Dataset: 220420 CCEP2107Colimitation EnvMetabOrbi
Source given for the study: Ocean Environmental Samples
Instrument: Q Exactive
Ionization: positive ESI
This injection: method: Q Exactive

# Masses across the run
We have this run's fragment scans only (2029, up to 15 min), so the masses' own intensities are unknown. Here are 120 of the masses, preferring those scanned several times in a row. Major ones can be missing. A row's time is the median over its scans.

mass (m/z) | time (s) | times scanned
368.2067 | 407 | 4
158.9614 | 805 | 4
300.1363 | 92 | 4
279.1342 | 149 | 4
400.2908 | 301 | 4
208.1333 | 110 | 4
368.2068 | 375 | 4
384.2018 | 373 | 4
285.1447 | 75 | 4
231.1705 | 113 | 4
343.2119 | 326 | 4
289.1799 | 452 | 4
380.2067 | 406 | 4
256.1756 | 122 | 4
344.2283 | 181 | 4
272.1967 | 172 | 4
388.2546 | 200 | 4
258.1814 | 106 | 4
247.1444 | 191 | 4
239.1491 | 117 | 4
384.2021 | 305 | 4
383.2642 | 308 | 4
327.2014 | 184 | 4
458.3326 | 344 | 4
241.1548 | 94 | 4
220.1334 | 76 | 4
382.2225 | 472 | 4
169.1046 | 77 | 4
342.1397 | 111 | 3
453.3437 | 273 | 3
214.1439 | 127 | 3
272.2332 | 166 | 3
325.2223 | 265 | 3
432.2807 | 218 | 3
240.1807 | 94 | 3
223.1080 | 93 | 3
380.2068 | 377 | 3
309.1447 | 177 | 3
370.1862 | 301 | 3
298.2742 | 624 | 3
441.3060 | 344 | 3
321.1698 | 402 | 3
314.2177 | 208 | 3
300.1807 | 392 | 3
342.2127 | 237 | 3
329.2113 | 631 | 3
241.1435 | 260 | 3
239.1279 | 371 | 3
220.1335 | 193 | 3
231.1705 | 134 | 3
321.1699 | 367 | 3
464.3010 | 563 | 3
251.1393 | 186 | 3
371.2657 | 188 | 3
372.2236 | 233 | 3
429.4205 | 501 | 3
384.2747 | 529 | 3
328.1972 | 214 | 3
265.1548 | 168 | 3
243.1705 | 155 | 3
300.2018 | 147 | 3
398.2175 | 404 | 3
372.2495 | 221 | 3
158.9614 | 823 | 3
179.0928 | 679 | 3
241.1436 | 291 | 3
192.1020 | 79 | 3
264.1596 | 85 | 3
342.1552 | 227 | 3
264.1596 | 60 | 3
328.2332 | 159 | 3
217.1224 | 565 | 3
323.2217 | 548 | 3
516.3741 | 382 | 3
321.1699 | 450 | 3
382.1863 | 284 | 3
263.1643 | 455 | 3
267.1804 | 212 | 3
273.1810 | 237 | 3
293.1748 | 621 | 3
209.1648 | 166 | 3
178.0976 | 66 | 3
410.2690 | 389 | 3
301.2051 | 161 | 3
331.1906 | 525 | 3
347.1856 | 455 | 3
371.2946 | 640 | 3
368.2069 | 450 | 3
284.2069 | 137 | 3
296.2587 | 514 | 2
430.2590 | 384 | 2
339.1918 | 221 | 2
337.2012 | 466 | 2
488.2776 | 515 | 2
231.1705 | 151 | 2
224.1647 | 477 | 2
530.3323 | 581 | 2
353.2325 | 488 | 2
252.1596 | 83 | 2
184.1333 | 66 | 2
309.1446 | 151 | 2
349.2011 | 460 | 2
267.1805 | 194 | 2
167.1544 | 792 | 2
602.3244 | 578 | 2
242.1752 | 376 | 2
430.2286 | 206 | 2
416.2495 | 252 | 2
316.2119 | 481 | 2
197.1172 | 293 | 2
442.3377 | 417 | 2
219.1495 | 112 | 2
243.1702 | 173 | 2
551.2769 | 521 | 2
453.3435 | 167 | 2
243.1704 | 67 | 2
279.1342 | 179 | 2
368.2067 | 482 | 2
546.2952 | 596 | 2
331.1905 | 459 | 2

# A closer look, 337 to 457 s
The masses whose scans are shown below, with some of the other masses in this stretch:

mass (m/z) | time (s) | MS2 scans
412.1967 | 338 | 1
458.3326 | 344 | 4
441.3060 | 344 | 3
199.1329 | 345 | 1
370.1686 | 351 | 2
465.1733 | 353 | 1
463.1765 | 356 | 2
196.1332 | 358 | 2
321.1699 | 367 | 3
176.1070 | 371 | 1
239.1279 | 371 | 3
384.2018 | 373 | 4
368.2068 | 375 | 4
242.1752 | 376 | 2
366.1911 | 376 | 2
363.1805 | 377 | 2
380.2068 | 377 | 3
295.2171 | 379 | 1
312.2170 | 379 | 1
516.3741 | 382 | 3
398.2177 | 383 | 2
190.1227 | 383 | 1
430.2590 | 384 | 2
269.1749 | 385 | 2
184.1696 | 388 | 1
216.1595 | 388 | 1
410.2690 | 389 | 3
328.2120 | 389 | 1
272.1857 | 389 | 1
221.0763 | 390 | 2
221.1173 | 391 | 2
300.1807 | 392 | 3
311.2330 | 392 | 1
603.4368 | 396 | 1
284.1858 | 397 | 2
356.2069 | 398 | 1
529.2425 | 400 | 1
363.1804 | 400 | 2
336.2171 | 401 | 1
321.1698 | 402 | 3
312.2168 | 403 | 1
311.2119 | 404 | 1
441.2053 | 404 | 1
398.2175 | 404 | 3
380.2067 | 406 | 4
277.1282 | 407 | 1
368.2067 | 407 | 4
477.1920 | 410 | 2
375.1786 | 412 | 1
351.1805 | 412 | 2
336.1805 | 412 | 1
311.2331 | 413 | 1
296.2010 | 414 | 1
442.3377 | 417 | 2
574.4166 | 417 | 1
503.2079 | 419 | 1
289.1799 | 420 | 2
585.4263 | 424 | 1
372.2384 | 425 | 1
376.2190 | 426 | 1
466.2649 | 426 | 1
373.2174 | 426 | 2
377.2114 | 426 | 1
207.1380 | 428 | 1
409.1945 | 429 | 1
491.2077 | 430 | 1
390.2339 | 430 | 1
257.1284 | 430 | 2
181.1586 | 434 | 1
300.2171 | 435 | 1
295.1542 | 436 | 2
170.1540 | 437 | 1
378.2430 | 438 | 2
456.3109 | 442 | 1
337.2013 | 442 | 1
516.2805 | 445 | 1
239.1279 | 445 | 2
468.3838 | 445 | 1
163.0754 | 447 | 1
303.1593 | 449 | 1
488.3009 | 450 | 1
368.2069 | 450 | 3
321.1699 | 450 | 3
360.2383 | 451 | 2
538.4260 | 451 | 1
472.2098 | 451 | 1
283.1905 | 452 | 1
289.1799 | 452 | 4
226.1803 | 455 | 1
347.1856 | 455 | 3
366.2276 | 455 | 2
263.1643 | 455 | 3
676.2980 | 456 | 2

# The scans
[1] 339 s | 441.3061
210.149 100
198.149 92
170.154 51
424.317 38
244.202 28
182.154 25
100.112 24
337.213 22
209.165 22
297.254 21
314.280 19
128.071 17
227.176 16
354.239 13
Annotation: Composition C21H45O9+; not identified further. A better scan would help confirm this. Some main peaks are unassigned, so the spectrum may be mixed.

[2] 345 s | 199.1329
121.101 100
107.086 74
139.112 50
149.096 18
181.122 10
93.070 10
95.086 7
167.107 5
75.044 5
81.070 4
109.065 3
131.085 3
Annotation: Likely formula C11H18O3 ([M+H]+, ion C11H19O3+).
Fragment ions: 75.044 C3H7O2+ | 93.070 C7H9+ | 95.086 C7H11+ | 107.086 C8H11+ | 139.112 C9H15O+ | 149.096 C10H13O+ | 167.107 C10H15O2+ | 181.122 C11H17O2+

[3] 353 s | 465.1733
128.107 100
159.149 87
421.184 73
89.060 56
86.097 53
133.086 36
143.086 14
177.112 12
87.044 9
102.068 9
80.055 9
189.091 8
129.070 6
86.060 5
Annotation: Tentative composition C21H33Cl2N2O5+. What was isolated is the M+2 isotope of that ion.

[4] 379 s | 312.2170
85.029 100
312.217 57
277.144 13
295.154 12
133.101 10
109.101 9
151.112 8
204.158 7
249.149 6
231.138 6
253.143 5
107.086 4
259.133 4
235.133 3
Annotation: Level 3: CAR 10:2 | C17H29NO4 | [M+H]+.
Fragment ions: 85.029 C4H5O2+ | 107.086 C8H11+ | 109.101 C8H13+ | 151.112 C10H15O+ | 231.138 C15H19O2+ | 249.149 C15H21O3+ | 253.143 C14H21O4+ | 312.217 C17H30NO4+ precursor

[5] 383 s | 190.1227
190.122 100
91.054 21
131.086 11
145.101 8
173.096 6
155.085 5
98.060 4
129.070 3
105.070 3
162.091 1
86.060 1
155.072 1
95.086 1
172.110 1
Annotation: Likely formula C12H15NO ([M+H]+, ion C12H16NO+).
Fragment ions: 86.060 C4H8NO+ | 91.054 C7H7+ | 95.086 C7H11+ | 98.060 C5H8NO+ | 105.070 C8H9+ | 129.070 C10H9+ | 131.086 C10H11+ | 155.085 C12H11+ | 162.091 C10H12NO+ | 173.096 C12H13O+ | 190.122 C12H16NO+ precursor

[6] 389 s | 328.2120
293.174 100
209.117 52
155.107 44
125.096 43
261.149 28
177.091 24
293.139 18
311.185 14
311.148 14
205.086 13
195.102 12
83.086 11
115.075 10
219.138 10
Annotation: Composition C17H30NO5+; not identified further.
Fragment ions: 83.086 C6H11+ | 115.075 C6H11O2+ | 125.096 C8H13O+ | 155.107 C9H15O2+ | 177.091 C11H13O2+ | 195.102 C11H15O3+ | 209.117 C12H17O3+ | 219.138 C14H19O2+ | 261.149 C16H21O3+ | 293.174 C17H25O4+ | 311.185 C17H27O5+

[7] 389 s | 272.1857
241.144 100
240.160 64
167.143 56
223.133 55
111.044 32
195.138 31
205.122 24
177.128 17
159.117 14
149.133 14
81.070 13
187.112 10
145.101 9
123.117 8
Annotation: Composition C14H26NO4+; not identified further.
Fragment ions: 81.070 C6H9+ | 111.044 C6H7O2+ | 123.117 C9H15+ | 149.133 C11H17+ | 159.117 C12H15+ | 167.143 C11H19O+ | 177.128 C12H17O+ | 187.112 C13H15O+ | 195.138 C12H19O2+ | 205.122 C13H17O2+ | 223.133 C13H19O3+ | 240.160 C13H22NO3+ | 241.144 C13H21O4+

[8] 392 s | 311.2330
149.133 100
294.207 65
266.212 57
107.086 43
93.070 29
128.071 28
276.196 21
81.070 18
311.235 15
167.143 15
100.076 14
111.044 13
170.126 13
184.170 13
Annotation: Tentative composition C17H31N2O3+.
Fragment ions: 81.070 C6H9+ | 93.070 C7H9+ | 100.076 C5H10NO+ | 107.086 C8H11+ | 111.044 C6H7O2+ | 128.071 C6H10NO2+ | 149.133 C11H17+ | 167.143 C11H19O+ | 184.170 C11H22NO+ | 266.212 C16H28NO2+ | 276.196 C17H26NO2+ | 294.207 C17H28NO3+ | 311.235 C17H31N2O3+ precursor

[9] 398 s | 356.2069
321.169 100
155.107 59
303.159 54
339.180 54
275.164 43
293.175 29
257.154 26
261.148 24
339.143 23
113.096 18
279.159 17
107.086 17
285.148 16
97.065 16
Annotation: Likely formula C18H26O6 ([M+NH4]+, ion C18H30NO6+).
Fragment ions: 97.065 C6H9O+ | 107.086 C8H11+ | 113.096 C7H13O+ | 155.107 C9H15O2+ | 257.154 C17H21O2+ | 261.148 C16H21O3+ | 275.164 C17H23O3+ | 279.159 C16H23O4+ | 285.148 C18H21O3+ | 293.175 C17H25O4+ | 303.159 C18H23O4+ | 339.180 C18H27O6+

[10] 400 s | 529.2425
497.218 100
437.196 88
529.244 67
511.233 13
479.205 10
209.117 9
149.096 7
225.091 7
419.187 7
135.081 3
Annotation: Likely formula C29H36O9 ([M+H]+, ion C29H37O9+).
Fragment ions: 149.096 C10H13O+ | 209.117 C12H17O3+ | 225.091 C15H13O2+ | 419.187 C26H27O5+ | 437.196 C26H29O6+ | 479.205 C28H31O7+ | 497.218 C28H33O8+ | 511.233 C29H35O8+ | 529.244 C29H37O9+ precursor

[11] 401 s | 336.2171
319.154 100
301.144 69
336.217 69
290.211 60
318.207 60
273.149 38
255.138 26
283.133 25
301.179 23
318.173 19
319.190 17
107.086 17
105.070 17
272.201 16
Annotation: Composition C19H30NO4+; not identified further.
Fragment ions: 105.070 C8H9+ | 107.086 C8H11+ | 255.138 C17H19O2+ | 272.201 C18H26NO+ | 273.149 C17H21O3+ | 290.211 C18H28NO2+ | 301.179 C19H25O3+ | 318.207 C19H28NO3+ | 319.190 C19H27O4+ | 336.217 C19H30NO4+ precursor

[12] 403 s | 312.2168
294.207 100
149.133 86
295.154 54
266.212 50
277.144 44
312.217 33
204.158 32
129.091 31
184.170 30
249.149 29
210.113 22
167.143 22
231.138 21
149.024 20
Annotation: Composition C17H30NO4+; not identified further.
Fragment ions: 129.091 C7H13O2+ | 149.024 C8H5O3+ | 149.133 C11H17+ | 167.143 C11H19O+ | 184.170 C11H22NO+ | 210.113 C11H16NO3+ | 231.138 C15H19O2+ | 249.149 C15H21O3+ | 266.212 C16H28NO2+ | 294.207 C17H28NO3+ | 312.217 C17H30NO4+ precursor

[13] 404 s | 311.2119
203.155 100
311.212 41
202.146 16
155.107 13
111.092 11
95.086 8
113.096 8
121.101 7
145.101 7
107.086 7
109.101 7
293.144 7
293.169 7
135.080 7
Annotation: Composition C20H27N2O+; not identified further.
Fragment ions: 95.086 C7H11+ | 107.086 C8H11+ | 109.101 C8H13+ | 111.092 C6H11N2+ | 113.096 C7H13O+ | 135.080 C9H11O+ | 202.146 C13H18N2+• | 203.155 C13H19N2+ | 311.212 C20H27N2O+ precursor

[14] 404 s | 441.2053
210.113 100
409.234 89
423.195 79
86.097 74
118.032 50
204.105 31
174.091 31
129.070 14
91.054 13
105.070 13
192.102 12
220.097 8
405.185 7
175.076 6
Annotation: Composition C21H33N2O6S+; not identified further.
Fragment ions: 86.097 C5H12N+ | 91.054 C7H7+ | 105.070 C8H9+ | 118.032 C4H8NOS+ | 129.070 C10H9+ | 174.091 C11H12NO+ | 175.076 C11H11O2+ | 192.102 C11H14NO2+ | 204.105 C9H18NO2S+ | 210.113 C11H16NO3+ | 220.097 C12H14NO3+ | 405.185 C21H29N2O4S+ | 409.234 C21H33N2O6+ | 423.195 C21H31N2O5S+

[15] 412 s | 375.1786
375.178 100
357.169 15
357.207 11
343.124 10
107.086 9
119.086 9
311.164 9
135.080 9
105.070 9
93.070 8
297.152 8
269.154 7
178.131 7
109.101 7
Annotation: Composition C21H27O6+; not identified further.
Fragment ions: 93.070 C7H9+ | 105.070 C8H9+ | 107.086 C8H11+ | 109.101 C8H13+ | 119.086 C9H11+ | 135.080 C9H11O+ | 269.154 C18H21O2+ | 311.164 C20H23O3+ | 357.169 C21H25O5+ | 375.178 C21H27O6+ precursor

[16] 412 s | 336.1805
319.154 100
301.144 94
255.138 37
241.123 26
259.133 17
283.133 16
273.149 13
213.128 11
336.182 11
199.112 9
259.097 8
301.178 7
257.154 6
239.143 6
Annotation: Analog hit: Psilostachyin B | C=C1C(=O)OC2C1CCC(C)=C1CCC(=O)OC12C | [M+NH4]+ | delta +56.0262 | +C3H4O. Ion C18H26NO5+, neutral C18H22O5. The formula is firmer than the structure.
Fragment ions: 199.112 C14H15O+ | 213.128 C15H17O+ | 241.123 C16H17O2+ | 255.138 C17H19O2+ | 257.154 C17H21O2+ | 259.097 C15H15O4+ | 259.133 C16H19O3+ | 273.149 C17H21O3+ | 283.133 C18H19O3+ | 301.144 C18H21O4+ | 319.154 C18H23O5+ | 336.182 C18H26NO5+ precursor

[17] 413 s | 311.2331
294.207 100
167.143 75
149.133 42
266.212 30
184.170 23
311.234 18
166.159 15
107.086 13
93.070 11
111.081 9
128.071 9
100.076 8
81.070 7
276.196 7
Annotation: Tentative composition C17H31N2O3+.
Fragment ions: 81.070 C6H9+ | 93.070 C7H9+ | 100.076 C5H10NO+ | 107.086 C8H11+ | 111.081 C7H11O+ | 128.071 C6H10NO2+ | 149.133 C11H17+ | 166.159 C11H20N+ | 167.143 C11H19O+ | 184.170 C11H22NO+ | 266.212 C16H28NO2+ | 276.196 C17H26NO2+ | 294.207 C17H28NO3+ | 311.234 C17H31N2O3+ precursor

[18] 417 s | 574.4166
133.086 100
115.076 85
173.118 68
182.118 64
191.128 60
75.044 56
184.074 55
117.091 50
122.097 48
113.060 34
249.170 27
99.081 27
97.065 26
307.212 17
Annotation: Small ions: 173.118 C9H17O3+, 122.097 C8H12N+, 117.091 C6H13O2+, 115.076 C6H11O2+, 113.060 C6H9O2+, 99.081 C6H11O+, 97.065 C6H9O+, 75.044 C3H7O2+.

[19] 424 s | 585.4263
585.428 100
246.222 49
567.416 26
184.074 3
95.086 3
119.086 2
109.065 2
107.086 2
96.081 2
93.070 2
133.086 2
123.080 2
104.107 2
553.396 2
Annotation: Composition C35H57N2O5+; not identified further.
Fragment ions: 93.070 C7H9+ | 95.086 C7H11+ | 96.081 C6H10N+ | 104.107 C5H14NO+ | 107.086 C8H11+ | 109.065 C7H9O+ | 119.086 C9H11+ | 123.080 C8H11O+ | 246.222 C17H28N+ | 567.416 C35H55N2O4+ | 585.428 C35H57N2O5+ precursor

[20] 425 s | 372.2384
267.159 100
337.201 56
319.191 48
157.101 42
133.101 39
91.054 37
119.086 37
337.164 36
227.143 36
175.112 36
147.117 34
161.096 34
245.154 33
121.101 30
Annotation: Likely formula C19H30O6 ([M+NH4]+, ion C19H34NO6+).
Fragment ions: 91.054 C7H7+ | 119.086 C9H11+ | 147.117 C11H15+ | 157.101 C12H13+ | 161.096 C11H13O+ | 175.112 C12H15O+ | 227.143 C16H19O+ | 245.154 C16H21O2+ | 267.159 C15H23O4+ | 319.191 C19H27O4+ | 337.201 C19H29O5+

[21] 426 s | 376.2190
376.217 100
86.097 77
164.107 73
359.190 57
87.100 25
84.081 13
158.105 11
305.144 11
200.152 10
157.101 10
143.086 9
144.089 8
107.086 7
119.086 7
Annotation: Small ions: 164.107 C10H14NO+, 157.101 C12H13+, 143.086 C11H11+, 119.086 C9H11+, 107.086 C8H11+, 86.097 C5H12N+, 84.081 C5H10N+.

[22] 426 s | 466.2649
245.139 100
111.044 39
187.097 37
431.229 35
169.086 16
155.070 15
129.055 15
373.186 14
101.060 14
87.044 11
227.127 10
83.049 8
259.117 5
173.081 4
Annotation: Likely formula C21H36O10 ([M+NH4]+, ion C21H40NO10+).
Fragment ions: 83.049 C5H7O+ | 87.044 C4H7O2+ | 101.060 C5H9O2+ | 111.044 C6H7O2+ | 129.055 C6H9O3+ | 155.070 C8H11O3+ | 169.086 C9H13O3+ | 173.081 C8H13O4+ | 187.097 C9H15O4+ | 227.127 C12H19O4+ | 245.139 C12H21O5+ | 259.117 C12H19O6+ | 373.186 C18H29O8+ | 431.229 C21H35O9+

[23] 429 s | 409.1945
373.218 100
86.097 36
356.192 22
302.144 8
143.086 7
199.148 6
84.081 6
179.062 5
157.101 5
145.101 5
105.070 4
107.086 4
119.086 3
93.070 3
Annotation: Losses from the precursor: HCl to 373.218. Small ions: 143.086 C11H11+, 86.097 C5H12N+, 84.081 C5H10N+.

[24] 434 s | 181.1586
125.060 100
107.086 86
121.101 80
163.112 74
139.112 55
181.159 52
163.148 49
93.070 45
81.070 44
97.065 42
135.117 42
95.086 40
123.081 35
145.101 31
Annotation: Composition C12H21O+; not identified further.
Fragment ions: 81.070 C6H9+ | 93.070 C7H9+ | 95.086 C7H11+ | 97.065 C6H9O+ | 107.086 C8H11+ | 123.081 C8H11O+ | 135.117 C10H15+ | 139.112 C9H15O+ | 163.148 C12H19+ | 181.159 C12H21O+ precursor

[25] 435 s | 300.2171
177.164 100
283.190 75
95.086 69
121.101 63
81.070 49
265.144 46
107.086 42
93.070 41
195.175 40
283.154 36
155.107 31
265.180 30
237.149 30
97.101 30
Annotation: Composition C16H30NO4+; not identified further.
Fragment ions: 81.070 C6H9+ | 93.070 C7H9+ | 95.086 C7H11+ | 97.101 C7H13+ | 107.086 C8H11+ | 155.107 C9H15O2+ | 177.164 C13H21+ | 195.175 C13H23O+ | 237.149 C14H21O3+ | 265.180 C16H25O3+ | 283.190 C16H27O4+

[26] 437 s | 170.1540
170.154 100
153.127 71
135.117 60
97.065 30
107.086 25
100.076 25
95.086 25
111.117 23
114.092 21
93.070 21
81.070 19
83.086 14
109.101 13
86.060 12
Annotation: Composition C10H20NO+; not identified further.
Fragment ions: 81.070 C6H9+ | 83.086 C6H11+ | 86.060 C4H8NO+ | 93.070 C7H9+ | 95.086 C7H11+ | 97.065 C6H9O+ | 100.076 C5H10NO+ | 107.086 C8H11+ | 109.101 C8H13+ | 111.117 C8H15+ | 114.092 C6H12NO+ | 135.117 C10H15+ | 153.127 C10H17O+ | 170.154 C10H20NO+ precursor

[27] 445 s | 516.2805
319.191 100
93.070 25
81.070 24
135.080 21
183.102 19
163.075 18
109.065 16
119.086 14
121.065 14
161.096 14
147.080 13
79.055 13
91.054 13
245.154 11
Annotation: Likely formula C25H38O10 ([M+NH4]+, ion C25H42NO10+).
Fragment ions: 79.055 C6H7+ | 81.070 C6H9+ | 91.054 C7H7+ | 93.070 C7H9+ | 109.065 C7H9O+ | 119.086 C9H11+ | 121.065 C8H9O+ | 135.080 C9H11O+ | 147.080 C10H11O+ | 161.096 C11H13O+ | 163.075 C10H11O2+ | 183.102 C10H15O3+ | 245.154 C16H21O2+ | 319.191 C19H27O4+

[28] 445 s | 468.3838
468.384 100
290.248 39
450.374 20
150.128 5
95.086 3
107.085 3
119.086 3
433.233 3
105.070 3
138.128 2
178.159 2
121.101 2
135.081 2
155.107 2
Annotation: Tentative composition C31H50NO2+.
Fragment ions: 95.086 C7H11+ | 105.070 C8H9+ | 107.085 C8H11+ | 119.086 C9H11+ | 135.081 C9H11O+ | 138.128 C9H16N+ | 150.128 C10H16N+ | 155.107 C9H15O2+ | 178.159 C12H20N+ | 290.248 C19H32NO+ | 450.374 C31H48NO+ | 468.384 C31H50NO2+ precursor

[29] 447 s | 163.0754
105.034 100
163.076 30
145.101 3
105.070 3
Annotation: Composition C10H11O2+; not identified further.
Fragment ions: 105.034 C7H5O+ | 163.076 C10H11O2+ precursor

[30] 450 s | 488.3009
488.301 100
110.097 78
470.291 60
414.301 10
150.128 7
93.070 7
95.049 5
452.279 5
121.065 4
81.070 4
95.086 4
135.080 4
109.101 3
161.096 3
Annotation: Composition C28H42NO6+; not identified further.
Fragment ions: 81.070 C6H9+ | 93.070 C7H9+ | 95.049 C6H7O+ | 95.086 C7H11+ | 109.101 C8H13+ | 110.097 C7H12N+ | 121.065 C8H9O+ | 135.080 C9H11O+ | 150.128 C10H16N+ | 414.301 C26H40NO3+ | 452.279 C28H38NO4+ | 470.291 C28H40NO5+ | 488.301 C28H42NO6+ precursor

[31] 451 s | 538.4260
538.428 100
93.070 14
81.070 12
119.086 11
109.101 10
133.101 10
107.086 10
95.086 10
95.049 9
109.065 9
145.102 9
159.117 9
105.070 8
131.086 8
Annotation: Tentative composition C35H56NO3+.
Fragment ions: 81.070 C6H9+ | 93.070 C7H9+ | 95.049 C6H7O+ | 95.086 C7H11+ | 105.070 C8H9+ | 107.086 C8H11+ | 109.065 C7H9O+ | 109.101 C8H13+ | 119.086 C9H11+ | 131.086 C10H11+ | 159.117 C12H15+ | 538.428 C35H56NO3+ precursor

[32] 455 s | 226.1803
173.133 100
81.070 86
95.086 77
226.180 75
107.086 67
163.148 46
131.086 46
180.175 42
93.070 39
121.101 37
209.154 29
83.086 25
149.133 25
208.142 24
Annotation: Composition C13H24NO2+; not identified further.
Fragment ions: 81.070 C6H9+ | 83.086 C6H11+ | 93.070 C7H9+ | 95.086 C7H11+ | 107.086 C8H11+ | 131.086 C10H11+ | 149.133 C11H17+ | 163.148 C12H19+ | 173.133 C13H17+ | 180.175 C12H22N+ | 209.154 C13H21O2+ | 226.180 C13H24NO2+ precursor

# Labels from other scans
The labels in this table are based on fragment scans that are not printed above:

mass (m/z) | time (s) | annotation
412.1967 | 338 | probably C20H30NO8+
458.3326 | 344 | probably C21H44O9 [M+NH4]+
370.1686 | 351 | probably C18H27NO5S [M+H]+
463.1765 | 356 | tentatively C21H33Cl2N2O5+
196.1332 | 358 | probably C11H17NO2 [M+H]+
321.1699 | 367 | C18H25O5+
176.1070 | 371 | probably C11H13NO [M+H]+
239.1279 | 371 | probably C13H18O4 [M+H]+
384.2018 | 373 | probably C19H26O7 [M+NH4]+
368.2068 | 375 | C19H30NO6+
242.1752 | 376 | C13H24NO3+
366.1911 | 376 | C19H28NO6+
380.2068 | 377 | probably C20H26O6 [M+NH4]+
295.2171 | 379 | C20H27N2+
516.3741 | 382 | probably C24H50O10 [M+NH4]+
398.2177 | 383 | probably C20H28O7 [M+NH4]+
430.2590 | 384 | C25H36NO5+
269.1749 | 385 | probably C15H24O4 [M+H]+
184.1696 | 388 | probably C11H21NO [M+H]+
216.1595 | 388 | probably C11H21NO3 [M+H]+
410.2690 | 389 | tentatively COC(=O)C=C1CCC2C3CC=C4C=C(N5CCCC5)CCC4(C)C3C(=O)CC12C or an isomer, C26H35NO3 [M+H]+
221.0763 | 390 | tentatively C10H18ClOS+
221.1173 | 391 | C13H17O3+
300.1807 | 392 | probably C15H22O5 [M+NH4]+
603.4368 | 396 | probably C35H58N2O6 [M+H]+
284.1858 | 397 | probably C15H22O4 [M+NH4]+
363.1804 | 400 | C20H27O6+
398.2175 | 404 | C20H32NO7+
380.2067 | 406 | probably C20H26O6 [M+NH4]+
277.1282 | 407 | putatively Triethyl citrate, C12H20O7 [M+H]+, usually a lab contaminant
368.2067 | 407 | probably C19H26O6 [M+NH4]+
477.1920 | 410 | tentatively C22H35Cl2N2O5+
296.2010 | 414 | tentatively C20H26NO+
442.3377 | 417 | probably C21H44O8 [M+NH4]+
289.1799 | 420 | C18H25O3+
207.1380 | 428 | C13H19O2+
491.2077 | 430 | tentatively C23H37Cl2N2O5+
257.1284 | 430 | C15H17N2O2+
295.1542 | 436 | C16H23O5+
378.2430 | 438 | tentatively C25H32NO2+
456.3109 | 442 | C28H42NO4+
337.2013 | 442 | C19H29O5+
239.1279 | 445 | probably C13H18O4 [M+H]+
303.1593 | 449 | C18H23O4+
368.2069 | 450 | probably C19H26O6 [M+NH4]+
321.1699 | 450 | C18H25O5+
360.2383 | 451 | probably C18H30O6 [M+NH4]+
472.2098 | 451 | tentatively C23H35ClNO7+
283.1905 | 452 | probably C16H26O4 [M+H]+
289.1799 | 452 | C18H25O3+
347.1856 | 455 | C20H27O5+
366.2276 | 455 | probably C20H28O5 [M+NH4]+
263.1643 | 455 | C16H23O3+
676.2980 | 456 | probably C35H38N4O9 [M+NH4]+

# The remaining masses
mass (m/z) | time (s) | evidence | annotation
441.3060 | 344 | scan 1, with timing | probably [M+H]+ of the molecule that gives 458.3326 (C21H44O9)
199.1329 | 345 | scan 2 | probably C11H18O3 [M+H]+
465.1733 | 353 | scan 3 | perhaps an isotope peak of C21H33Cl2N2O5+
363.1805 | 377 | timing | probably [M+H]+ of the molecule that gives 380.2068 (C20H26O6)
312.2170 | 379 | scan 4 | CAR 10:2, C17H29NO4 [M+H]+
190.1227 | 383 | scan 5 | probably C12H15NO [M+H]+
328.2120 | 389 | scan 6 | C17H30NO5+
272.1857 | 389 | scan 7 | C14H26NO4+
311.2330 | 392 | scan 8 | tentatively C17H31N2O3+
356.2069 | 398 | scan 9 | probably C18H26O6 [M+NH4]+
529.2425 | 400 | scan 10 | probably C29H36O9 [M+H]+
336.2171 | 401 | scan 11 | C19H30NO4+
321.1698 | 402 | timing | probably [M+H-H2O]+ of the molecule that gives 356.2069 (C18H26O6)
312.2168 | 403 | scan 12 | C17H30NO4+
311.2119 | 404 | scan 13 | C20H27N2O+
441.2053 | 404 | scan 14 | C21H33N2O6S+
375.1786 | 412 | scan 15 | C21H27O6+
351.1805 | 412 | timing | probably [M+H]+ of the molecule that gives 368.2067 (C19H26O6)
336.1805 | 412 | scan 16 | probably C18H22O5 [M+NH4]+
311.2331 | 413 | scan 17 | tentatively C17H31N2O3+
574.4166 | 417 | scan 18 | unlabelled
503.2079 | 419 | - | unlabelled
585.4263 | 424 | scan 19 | C35H57N2O5+
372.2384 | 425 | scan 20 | probably C19H30O6 [M+NH4]+
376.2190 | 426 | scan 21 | unlabelled
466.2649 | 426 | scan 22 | probably C21H36O10 [M+NH4]+
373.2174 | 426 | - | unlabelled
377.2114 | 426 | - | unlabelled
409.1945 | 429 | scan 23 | unlabelled
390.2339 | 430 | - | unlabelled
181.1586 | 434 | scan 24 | C12H21O+
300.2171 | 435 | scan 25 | C16H30NO4+
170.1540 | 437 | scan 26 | C10H20NO+
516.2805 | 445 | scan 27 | probably C25H38O10 [M+NH4]+
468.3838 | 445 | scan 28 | tentatively C31H50NO2+
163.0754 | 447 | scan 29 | C10H11O2+
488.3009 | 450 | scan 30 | C28H42NO6+
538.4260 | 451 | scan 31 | tentatively C35H56NO3+
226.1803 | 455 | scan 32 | C13H24NO2+

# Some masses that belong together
- At 344 s, 2 masses probably come from one molecule, C21H44O9: 458.3326 [M+NH4]+ and 441.3060 [M+H]+.
- At 377 s, 2 masses probably come from one molecule, C20H26O6: 380.2068 [M+NH4]+ and 363.1805 [M+H]+.
- At 398 s, 2 masses probably come from one molecule, C18H26O6: 356.2069 [M+NH4]+ and 321.1698 [M+H-H2O]+.
- At 407 s, 2 masses probably come from one molecule, C19H26O6: 368.2067 [M+NH4]+ and 351.1805 [M+H]+.